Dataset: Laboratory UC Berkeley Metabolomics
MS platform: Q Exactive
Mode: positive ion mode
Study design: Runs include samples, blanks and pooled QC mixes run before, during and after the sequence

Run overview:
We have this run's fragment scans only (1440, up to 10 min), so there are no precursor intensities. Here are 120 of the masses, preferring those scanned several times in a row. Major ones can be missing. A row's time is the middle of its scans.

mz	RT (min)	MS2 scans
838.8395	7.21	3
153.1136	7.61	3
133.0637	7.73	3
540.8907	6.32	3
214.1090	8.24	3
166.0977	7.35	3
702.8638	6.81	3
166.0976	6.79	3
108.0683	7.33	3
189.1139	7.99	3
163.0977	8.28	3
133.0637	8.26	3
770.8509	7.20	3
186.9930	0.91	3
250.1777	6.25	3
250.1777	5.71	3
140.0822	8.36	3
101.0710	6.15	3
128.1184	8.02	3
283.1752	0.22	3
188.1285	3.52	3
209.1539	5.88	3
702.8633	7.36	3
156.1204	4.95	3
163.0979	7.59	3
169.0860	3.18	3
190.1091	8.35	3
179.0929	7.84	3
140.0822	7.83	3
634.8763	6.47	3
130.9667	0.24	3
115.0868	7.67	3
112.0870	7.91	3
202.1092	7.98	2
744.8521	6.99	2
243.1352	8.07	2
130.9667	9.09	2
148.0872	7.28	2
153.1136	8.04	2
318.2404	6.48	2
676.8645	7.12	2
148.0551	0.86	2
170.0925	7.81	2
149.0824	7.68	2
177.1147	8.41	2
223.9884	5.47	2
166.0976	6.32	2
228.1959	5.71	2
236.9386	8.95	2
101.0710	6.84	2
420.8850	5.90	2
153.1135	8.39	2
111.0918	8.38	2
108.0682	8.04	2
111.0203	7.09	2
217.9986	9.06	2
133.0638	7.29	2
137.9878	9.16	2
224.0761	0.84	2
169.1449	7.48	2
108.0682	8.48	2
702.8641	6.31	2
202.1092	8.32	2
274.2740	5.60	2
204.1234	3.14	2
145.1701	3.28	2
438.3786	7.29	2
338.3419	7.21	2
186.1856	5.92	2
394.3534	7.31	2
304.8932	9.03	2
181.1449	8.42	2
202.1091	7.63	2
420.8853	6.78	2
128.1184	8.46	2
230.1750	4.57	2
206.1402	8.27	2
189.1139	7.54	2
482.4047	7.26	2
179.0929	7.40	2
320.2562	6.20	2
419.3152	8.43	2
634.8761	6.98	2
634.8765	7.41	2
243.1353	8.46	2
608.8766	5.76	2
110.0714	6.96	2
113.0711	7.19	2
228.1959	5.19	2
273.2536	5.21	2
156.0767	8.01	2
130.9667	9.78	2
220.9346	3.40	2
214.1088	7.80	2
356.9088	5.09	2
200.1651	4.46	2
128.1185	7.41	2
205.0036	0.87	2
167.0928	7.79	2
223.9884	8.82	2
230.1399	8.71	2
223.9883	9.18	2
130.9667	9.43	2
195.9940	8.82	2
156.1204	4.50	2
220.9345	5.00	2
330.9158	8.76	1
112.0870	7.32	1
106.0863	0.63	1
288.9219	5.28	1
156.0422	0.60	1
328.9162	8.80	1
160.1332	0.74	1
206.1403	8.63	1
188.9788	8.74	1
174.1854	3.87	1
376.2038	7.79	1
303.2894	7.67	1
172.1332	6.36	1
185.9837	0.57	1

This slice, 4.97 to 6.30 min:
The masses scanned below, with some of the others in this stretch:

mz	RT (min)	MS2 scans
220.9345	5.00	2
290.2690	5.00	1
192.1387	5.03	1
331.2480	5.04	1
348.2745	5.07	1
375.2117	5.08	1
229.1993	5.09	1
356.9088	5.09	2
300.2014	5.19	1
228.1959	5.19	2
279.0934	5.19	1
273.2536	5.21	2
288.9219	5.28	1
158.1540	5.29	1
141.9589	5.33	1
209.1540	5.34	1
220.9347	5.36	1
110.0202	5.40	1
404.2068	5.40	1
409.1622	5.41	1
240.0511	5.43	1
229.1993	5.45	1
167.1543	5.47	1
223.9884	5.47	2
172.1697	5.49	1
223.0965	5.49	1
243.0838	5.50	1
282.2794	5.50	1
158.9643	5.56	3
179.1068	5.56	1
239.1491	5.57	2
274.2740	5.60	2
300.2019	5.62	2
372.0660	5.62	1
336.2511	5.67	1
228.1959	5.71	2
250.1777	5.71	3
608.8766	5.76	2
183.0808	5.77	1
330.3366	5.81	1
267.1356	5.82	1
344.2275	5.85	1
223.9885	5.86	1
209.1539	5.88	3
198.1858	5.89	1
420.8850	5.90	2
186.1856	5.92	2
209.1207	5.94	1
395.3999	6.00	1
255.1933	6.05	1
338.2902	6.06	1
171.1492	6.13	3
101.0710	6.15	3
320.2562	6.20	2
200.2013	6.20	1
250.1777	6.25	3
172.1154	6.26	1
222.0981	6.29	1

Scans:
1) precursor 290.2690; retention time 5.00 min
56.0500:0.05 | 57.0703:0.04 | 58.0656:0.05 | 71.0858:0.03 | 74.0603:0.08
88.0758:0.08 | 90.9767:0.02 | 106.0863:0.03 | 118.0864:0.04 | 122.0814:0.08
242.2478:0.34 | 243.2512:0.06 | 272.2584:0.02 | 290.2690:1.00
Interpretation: The ion is C16H36NO3+. (p = 0.99). Likely class: Organonitrogen compounds.
Peak formulas, by exact mass: 56.0500: C3H6N+; 57.0703: C4H9+; 58.0656: C3H8N+; 71.0858: C5H11+; 74.0603: C3H8NO+; 88.0758: C4H10NO+; 106.0863: C4H12NO2+; 118.0864: C5H12NO2+; 122.0814: C4H12NO3+; 242.2478: C15H32NO+; 272.2584: C16H34NO2+; 290.2690: precursor

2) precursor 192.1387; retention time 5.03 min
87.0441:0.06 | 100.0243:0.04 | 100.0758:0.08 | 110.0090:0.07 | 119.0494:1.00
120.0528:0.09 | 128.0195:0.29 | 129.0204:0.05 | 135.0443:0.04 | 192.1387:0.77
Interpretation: The ion is C12H18NO+. (p = 1.00). Likely class: Benzene and substituted derivatives.
Peak formulas, by exact mass: 100.0758: C5H10NO+; 119.0494: C8H7O+; 192.1387: precursor

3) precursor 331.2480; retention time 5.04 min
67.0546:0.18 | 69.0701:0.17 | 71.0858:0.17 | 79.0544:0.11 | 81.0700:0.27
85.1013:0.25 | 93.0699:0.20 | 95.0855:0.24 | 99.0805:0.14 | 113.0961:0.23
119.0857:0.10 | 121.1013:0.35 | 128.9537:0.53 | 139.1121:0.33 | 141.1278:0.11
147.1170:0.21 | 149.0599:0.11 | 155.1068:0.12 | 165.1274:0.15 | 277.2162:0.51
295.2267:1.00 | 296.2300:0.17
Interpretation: Likely formula C18H34O5 ([M+H]+, ion C18H35O5+). (p = 0.97).
Peak formulas, by exact mass: 67.0546: C5H7+; 69.0701: C5H9+; 71.0858: C5H11+; 79.0544: C6H7+; 81.0700: C6H9+; 85.1013: C6H13+; 93.0699: C7H9+; 95.0855: C7H11+; 99.0805: C6H11O+; 113.0961: C7H13O+; 119.0857: C9H11+; 121.1013: C9H13+; 139.1121: C9H15O+; 141.1278: C9H17O+; 147.1170: C11H15+; 149.0599: C9H9O2+; 155.1068: C9H15O2+; 165.1274: C11H17O+; 277.2162: C18H29O2+; 295.2267: C18H31O3+

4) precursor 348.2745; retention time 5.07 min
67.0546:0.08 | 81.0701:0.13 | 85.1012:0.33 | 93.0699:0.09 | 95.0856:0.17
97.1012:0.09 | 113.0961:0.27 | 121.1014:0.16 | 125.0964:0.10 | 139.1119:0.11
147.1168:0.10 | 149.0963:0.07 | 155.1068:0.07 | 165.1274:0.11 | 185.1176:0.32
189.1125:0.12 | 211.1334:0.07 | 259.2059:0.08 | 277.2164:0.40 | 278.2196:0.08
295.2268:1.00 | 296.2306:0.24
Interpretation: Appears at about the same time as scan 3, and the two masses fit one molecule, C18H34O5, as [M+H]+ there and [M+NH4]+ here. A weak lead: FA 18:1;O3, C18H34O5, [M+NH4]+. (p = 0.57).
Peak formulas, by exact mass: 67.0546: C5H7+; 81.0701: C6H9+; 85.1012: C6H13+; 93.0699: C7H9+; 95.0856: C7H11+; 97.1012: C7H13+; 113.0961: C7H13O+; 121.1014: C9H13+; 125.0964: C8H13O+; 139.1119: C9H15O+; 147.1168: C11H15+; 149.0963: C10H13O+; 155.1068: C9H15O2+; 165.1274: C11H17O+; 185.1176: C10H17O3+; 189.1125: C9H17O4+; 259.2059: C18H27O+; 277.2164: C18H29O2+; 295.2268: C18H31O3+

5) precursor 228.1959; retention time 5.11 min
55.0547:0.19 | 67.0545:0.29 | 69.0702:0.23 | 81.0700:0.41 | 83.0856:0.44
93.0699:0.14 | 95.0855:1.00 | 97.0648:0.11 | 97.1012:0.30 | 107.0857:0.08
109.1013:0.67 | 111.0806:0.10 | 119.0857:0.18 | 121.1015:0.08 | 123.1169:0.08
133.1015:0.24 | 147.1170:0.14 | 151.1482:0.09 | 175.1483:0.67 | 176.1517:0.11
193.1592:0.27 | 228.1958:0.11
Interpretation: The ion is C13H26NO2+. (p = 1.00). Likely class: Fatty Acyls.
Peak formulas, by exact mass: 55.0547: C4H7+; 67.0545: C5H7+; 69.0702: C5H9+; 81.0700: C6H9+; 83.0856: C6H11+; 93.0699: C7H9+; 95.0855: C7H11+; 97.0648: C6H9O+; 97.1012: C7H13+; 107.0857: C8H11+; 109.1013: C8H13+; 111.0806: C7H11O+; 119.0857: C9H11+; 121.1015: C9H13+; 123.1169: C9H15+; 133.1015: C10H13+; 147.1170: C11H15+; 151.1482: C11H19+; 175.1483: C13H19+; 193.1592: C13H21O+; 228.1958: precursor

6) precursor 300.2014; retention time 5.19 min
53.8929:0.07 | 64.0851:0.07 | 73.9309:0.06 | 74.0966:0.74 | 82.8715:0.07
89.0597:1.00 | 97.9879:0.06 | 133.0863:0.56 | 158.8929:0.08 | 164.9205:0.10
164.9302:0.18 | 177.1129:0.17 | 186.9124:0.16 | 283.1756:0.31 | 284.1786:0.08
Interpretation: The ion is C12H30NO7+. (p = 0.99). Likely class: Organooxygen compounds.
Peak formulas, by exact mass: 89.0597: C4H9O2+; 133.0863: C6H13O3+; 283.1756: C12H27O7+

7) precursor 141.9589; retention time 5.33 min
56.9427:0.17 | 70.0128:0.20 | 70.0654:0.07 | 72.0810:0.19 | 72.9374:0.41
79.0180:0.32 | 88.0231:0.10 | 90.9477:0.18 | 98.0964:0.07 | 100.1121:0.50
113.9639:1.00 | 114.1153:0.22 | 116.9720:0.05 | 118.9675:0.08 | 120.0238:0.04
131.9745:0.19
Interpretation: Mass differences fit CO to 113.9639.

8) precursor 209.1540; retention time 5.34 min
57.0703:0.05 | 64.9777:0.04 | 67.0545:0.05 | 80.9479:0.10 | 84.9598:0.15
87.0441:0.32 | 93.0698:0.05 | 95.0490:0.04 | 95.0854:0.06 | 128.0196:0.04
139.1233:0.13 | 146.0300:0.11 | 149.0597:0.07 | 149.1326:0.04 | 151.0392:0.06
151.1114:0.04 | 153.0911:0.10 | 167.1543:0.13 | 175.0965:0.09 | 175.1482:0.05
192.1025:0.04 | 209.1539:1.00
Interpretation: The ion is C13H21O2+. A better scan would help confirm this.

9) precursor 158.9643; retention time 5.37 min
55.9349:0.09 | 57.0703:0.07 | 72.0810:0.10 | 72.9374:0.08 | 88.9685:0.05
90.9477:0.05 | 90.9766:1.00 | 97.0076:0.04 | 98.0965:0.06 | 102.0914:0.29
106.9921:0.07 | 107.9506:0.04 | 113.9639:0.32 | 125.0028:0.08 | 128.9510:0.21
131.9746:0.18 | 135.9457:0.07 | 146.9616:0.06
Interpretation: Reads as salt cluster ion. A better scan would help confirm this. (p = 0.78)

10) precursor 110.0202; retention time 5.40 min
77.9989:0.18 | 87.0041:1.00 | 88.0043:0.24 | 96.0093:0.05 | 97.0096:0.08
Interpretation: Reads as inorganic or metal-containing ion. A better scan would help confirm this. (p = 0.89)

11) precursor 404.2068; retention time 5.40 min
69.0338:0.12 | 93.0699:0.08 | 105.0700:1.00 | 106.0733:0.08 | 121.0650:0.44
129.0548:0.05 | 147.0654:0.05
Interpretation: Likely formula C22H26O6 ([M+NH4]+, ion C22H30NO6+). (p = 0.98).
Peak formulas, by exact mass: 69.0338: C4H5O+; 93.0699: C7H9+; 105.0700: C8H9+; 121.0650: C8H9O+; 129.0548: C6H9O3+; 147.0654: C6H11O4+
Candidates for C22H26O6 [M+NH4]+, with the chance of each: Cc1ccc(C2OC3COC(c4ccc(C)cc4)OC3C(C(O)CO)O2)cc1 0.47; Cc1ccc(C2OCC(C(O)C(O)C3COC(c4ccc(C)cc4)O3)O2)cc1 0.09; Cc1ccccc1C1OC2COC(c3ccccc3C)OC2C(C(O)CO)O1 0.04; Cc1ccc(C2OCC(C3OC(c4ccc(C)cc4)OC3C(O)CO)O2)cc1 0.03; none of these 0.37

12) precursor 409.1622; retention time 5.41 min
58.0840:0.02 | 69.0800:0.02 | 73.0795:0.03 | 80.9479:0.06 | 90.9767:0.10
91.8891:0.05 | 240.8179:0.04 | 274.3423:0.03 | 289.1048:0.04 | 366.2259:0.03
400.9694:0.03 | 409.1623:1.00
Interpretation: Appears at about the same time as scan 11, and the two masses fit one molecule, C22H26O6, as [M+NH4]+ there and [M+Na]+ here. The ion is then C22H26NaO6+.

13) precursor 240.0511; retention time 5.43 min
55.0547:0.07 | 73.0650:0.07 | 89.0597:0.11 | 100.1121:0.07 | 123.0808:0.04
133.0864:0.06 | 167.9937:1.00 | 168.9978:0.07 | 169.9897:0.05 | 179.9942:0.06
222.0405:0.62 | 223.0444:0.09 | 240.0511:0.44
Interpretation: Likely formula C11H13NOS2 ([M+H]+, ion C11H14NOS2+). (p = 0.96). Likely class: Benzothiazoles.
Peak formulas, by exact mass: 55.0547: C4H7+; 73.0650: C4H9O+; 123.0808: C8H11O+; 167.9937: C7H6NS2+; 179.9942: C8H6NS2+; 222.0405: C11H12NS2+; 240.0511: precursor
Candidates for C11H13NOS2 [M+H]+, with the chance of each: 3-(1,3-benzothiazol-2-ylsulfanyl)butan-2-ol, CC(O)C(C)Sc1nc2ccccc2s1 0.23; 1-(1,3-benzothiazol-2-ylsulfanyl)butan-2-ol, CCC(O)CSc1nc2ccccc2s1 0.16; 4-(1,3-benzothiazol-2-ylsulfanyl)butan-2-ol, CC(O)CCSc1nc2ccccc2s1 0.05; none of these 0.56

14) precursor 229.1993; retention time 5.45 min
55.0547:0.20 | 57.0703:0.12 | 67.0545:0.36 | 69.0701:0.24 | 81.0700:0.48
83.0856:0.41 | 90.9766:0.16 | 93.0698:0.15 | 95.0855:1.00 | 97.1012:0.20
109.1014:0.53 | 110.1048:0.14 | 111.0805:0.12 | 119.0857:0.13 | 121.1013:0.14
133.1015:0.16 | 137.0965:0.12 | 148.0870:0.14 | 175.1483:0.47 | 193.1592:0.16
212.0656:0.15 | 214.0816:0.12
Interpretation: The ion is C13H26NO2+. The selected precursor is its M+1 isotope peak. (p = 0.98)

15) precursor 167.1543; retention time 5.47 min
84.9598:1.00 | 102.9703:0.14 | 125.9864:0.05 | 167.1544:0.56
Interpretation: Tentative composition C10H19N2+. This spectrum alone may not be enough to confirm it. Much of the strong signal is not assigned to this ion.

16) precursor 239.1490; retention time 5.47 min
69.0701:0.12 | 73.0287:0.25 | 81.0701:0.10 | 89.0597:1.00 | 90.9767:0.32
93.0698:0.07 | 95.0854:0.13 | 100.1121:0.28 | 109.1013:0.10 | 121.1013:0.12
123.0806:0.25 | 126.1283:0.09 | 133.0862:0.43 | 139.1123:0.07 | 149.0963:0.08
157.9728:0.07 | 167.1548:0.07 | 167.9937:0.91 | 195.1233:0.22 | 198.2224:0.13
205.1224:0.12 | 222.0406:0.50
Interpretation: Tentatively pentaethylene glycol, OCCOCCOCCOCCOCCO (C10H22O6, [M+H]+). (p = 0.64). Likely class: Organooxygen compounds.
Peak formulas, by exact mass: 69.0701: C5H9+; 73.0287: C3H5O2+; 81.0701: C6H9+; 89.0597: C4H9O2+; 93.0698: C7H9+; 95.0854: C7H11+; 109.1013: C8H13+; 121.1013: C9H13+; 123.0806: C8H11O+; 133.0862: C6H13O3+; 139.1123: C9H15O+; 149.0963: C10H13O+; 195.1233: C8H19O5+
Candidates for C10H22O6 [M+H]+, with the chance of each: pentaethylene glycol, OCCOCCOCCOCCOCCO 0.64; CC(O)OC(C)OC(C)OC(C)OC(C)O (in silico) 0.03; none of these 0.33

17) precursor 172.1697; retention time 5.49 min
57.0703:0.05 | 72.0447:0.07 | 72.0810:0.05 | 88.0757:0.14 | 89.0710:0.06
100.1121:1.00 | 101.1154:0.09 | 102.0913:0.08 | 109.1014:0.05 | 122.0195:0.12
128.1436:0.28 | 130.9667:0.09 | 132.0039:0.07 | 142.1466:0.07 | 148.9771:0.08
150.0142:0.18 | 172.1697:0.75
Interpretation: Likely formula C10H21NO ([M+H]+, ion C10H22NO+). (p = 0.96).
Peak formulas, by exact mass: 57.0703: C4H9+; 72.0447: C3H6NO+; 72.0810: C4H10N+; 88.0757: C4H10NO+; 100.1121: C6H14N+; 102.0913: C5H12NO+; 109.1014: C8H13+; 128.1436: C8H18N+; 172.1697: precursor
Candidates for C10H21NO [M+H]+, with the chance of each: N,N-Dimethyloctanamide, CCCCCCCC(=O)N(C)C 0.08; N-pentylpentanamide, CCCCCNC(=O)CCCC 0.05; Decanamide, CCCCCCCCCC(N)=O 0.05; none of these 0.82

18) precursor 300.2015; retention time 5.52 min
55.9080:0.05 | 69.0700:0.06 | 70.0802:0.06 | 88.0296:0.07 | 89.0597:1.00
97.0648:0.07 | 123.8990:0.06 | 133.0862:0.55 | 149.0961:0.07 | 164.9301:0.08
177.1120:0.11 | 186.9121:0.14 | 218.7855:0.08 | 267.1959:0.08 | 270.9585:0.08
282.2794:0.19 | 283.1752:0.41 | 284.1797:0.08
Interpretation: Hexaethylene glycol, OCCOCCOCCOCCOCCOCCO; C12H26O7, [M+NH4]+. No standard was run. (p = 0.93). Likely class: Organooxygen compounds.
Peak formulas, by exact mass: 69.0700: C5H9+; 89.0597: C4H9O2+ (piece *CCOCCO); 97.0648: C6H9O+; 133.0862: C6H13O3+ (piece *CCOCCOCCO); 149.0961: C10H13O+; 283.1752: C12H27O7+
Candidates for C12H26O7 [M+NH4]+, with the chance of each: Hexaethylene glycol, OCCOCCOCCOCCOCCOCCO 0.93; none of these 0.07

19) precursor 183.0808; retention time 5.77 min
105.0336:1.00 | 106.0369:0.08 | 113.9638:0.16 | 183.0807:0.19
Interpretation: Benzophenone, O=C(c1ccccc1)c1ccccc1; C13H10O, [M+H]+. No standard was run. (p = 0.95). Likely class: Benzene and substituted derivatives.
Peak formulas, by exact mass: 105.0336: C7H5O+ benzoyl; 183.0807: precursor
Candidates for C13H10O [M+H]+, with the chance of each: Benzophenone, O=C(c1ccccc1)c1ccccc1 0.95; none of these 0.05

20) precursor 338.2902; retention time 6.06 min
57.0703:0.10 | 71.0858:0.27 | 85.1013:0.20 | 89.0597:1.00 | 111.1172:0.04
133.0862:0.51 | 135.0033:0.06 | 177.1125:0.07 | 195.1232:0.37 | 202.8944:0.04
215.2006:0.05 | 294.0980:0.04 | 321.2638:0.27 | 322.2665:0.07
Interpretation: Likely formula C17H36O5 ([M+NH4]+, ion C17H40NO5+). (p = 0.97). Likely class: Organooxygen compounds.
Peak formulas, by exact mass: 57.0703: C4H9+; 71.0858: C5H11+; 85.1013: C6H13+; 111.1172: C8H15+; 195.1232: C8H19O5+; 321.2638: C17H37O5+
Candidates for C17H36O5 [M+NH4]+, with the chance of each: 2-[2-[2-(2-nonoxyethoxy)ethoxy]ethoxy]ethanol, CCCCCCCCCOCCOCCOCCOCCO 0.29; 2-[2-[2-[2-(7-methyloctoxy)ethoxy]ethoxy]ethoxy]ethanol, CC(C)CCCCCCOCCOCCOCCOCCO 0.18; 2-[2-[2-[2-(6-methyloctoxy)ethoxy]ethoxy]ethoxy]ethanol, CCC(C)CCCCCOCCOCCOCCOCCO 0.09; none of these 0.44

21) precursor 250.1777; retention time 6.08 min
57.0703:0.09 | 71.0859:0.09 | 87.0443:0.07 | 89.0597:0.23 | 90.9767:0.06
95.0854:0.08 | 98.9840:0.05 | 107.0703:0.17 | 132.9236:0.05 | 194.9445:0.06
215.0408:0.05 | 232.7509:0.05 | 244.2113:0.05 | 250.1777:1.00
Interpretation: The ion is C13H25NNaO2+. This ion alone may not settle the call. (p = 0.98).
Peak formulas, by exact mass: 57.0703: C4H9+; 71.0859: C5H11+; 87.0443: C4H7O2+; 95.0854: C7H11+; 250.1777: precursor

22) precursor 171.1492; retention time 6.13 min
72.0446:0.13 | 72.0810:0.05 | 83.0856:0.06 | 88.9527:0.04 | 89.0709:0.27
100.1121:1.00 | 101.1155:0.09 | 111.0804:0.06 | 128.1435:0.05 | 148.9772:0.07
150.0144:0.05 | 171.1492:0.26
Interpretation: Likely formula C9H18N2O ([M+H]+, ion C9H19N2O+). (p = 0.92).
Peak formulas, by exact mass: 72.0446: C3H6NO+; 72.0810: C4H10N+; 83.0856: C6H11+; 89.0709: C3H9N2O+; 100.1121: C6H14N+; 111.0804: C7H11O+; 128.1435: C8H18N+; 171.1492: precursor
Candidates for C9H18N2O [M+H]+, with the chance of each: 3-amino-N-cyclohexylpropanamide, NCCC(=O)NC1CCCCC1 0.04; 1-Cyclohexyl-3-ethylurea, CCNC(=O)NC1CCCCC1 0.04; 2-amino-N-cyclohexylpropanamide, CC(N)C(=O)NC1CCCCC1 0.03; none of these 0.89

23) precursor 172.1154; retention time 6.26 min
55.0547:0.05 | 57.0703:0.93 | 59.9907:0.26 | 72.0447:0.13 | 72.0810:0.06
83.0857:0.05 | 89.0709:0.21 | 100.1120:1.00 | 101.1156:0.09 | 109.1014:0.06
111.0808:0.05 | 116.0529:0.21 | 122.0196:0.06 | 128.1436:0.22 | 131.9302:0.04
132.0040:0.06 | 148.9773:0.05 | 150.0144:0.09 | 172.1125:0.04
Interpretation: The ion is C9H18NS+. (p = 0.99). Likely class: Isothiocyanates. Possibly formed in the source.
Peak formulas, by exact mass: 55.0547: C4H7+; 57.0703: C4H9+; 59.9907: CH2NS+; 72.0810: C4H10N+; 83.0857: C6H11+; 100.1120: C6H14N+; 109.1014: C8H13+; 116.0529: C5H10NS+; 128.1436: C8H18N+

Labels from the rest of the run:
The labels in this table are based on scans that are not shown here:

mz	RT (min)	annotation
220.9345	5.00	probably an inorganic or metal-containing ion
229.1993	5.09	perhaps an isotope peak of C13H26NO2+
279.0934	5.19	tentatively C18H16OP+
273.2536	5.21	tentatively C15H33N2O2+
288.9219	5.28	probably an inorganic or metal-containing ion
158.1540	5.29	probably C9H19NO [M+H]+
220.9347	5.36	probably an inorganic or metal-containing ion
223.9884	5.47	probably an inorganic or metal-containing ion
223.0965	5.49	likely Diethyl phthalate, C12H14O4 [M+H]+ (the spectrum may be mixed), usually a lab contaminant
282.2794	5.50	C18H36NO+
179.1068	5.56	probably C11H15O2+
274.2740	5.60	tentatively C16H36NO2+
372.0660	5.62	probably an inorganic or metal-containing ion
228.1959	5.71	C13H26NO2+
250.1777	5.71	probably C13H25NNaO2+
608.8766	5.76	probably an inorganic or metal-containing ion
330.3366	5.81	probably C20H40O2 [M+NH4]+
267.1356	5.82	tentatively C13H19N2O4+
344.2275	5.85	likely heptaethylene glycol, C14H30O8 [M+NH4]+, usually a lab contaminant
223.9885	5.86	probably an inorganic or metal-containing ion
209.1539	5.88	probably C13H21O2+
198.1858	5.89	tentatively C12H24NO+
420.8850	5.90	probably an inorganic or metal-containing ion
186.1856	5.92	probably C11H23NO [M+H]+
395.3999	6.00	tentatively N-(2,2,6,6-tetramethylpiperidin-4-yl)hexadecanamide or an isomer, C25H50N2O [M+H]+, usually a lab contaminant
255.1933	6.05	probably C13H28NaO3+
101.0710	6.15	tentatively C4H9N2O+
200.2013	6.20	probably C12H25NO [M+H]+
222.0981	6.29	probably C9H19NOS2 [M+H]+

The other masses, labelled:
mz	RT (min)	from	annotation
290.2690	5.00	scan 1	C16H36NO3+
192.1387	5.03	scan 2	C12H18NO+
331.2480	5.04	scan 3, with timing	probably [M+H]+ of the molecule that gives 348.2745 (tentatively FA 18:1;O3)
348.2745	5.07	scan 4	tentatively FA 18:1;O3, C18H34O5 [M+NH4]+
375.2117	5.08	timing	probably [M+2Na-H]+ of the molecule that gives 348.2745 (tentatively FA 18:1;O3)
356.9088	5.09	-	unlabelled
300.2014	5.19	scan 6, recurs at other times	C12H30NO7+ (perhaps background, or a peak's tail)
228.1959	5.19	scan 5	C13H26NO2+
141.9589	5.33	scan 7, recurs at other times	unlabelled (perhaps background, or a peak's tail)
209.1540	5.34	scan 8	probably C13H21O2+
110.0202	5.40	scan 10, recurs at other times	probably an inorganic or metal-containing ion (perhaps background, or a peak's tail)
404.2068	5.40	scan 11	probably C22H26O6 [M+NH4]+
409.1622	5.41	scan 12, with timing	probably [M+Na]+ of the molecule that gives 404.2068 (C22H26O6)
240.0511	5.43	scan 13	probably C11H13NOS2 [M+H]+
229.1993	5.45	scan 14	perhaps an isotope peak of C13H26NO2+
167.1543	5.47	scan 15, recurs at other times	tentatively C10H19N2+ (the spectrum may be mixed) (perhaps background, or a peak's tail)
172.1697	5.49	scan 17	probably C10H21NO [M+H]+
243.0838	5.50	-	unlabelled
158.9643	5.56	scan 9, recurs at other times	probably a salt cluster ion (perhaps background, or a peak's tail)
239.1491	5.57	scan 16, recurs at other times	tentatively pentaethylene glycol, C10H22O6 [M+H]+, usually a lab contaminant (perhaps background, or a peak's tail)
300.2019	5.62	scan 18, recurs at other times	Hexaethylene glycol, C12H26O7 [M+NH4]+, usually a lab contaminant (perhaps background, or a peak's tail)
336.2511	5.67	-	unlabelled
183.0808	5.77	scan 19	Benzophenone, C13H10O [M+H]+, usually a lab contaminant
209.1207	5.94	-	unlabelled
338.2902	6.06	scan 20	probably C17H36O5 [M+NH4]+
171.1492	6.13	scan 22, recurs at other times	probably C9H18N2O [M+H]+ (perhaps background, or a peak's tail)
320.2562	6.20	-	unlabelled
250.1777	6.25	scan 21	probably C13H25NNaO2+
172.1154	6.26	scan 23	C9H18NS+

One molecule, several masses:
- At 5.07 min, 3 masses probably come from one molecule, tentatively FA 18:1;O3 (C18H34O5): 348.2745 [M+NH4]+, 331.2480 [M+H]+ and 375.2117 [M+2Na-H]+.
- At 5.40 min, 2 masses probably come from one molecule, C22H26O6: 404.2068 [M+NH4]+ and 409.1622 [M+Na]+.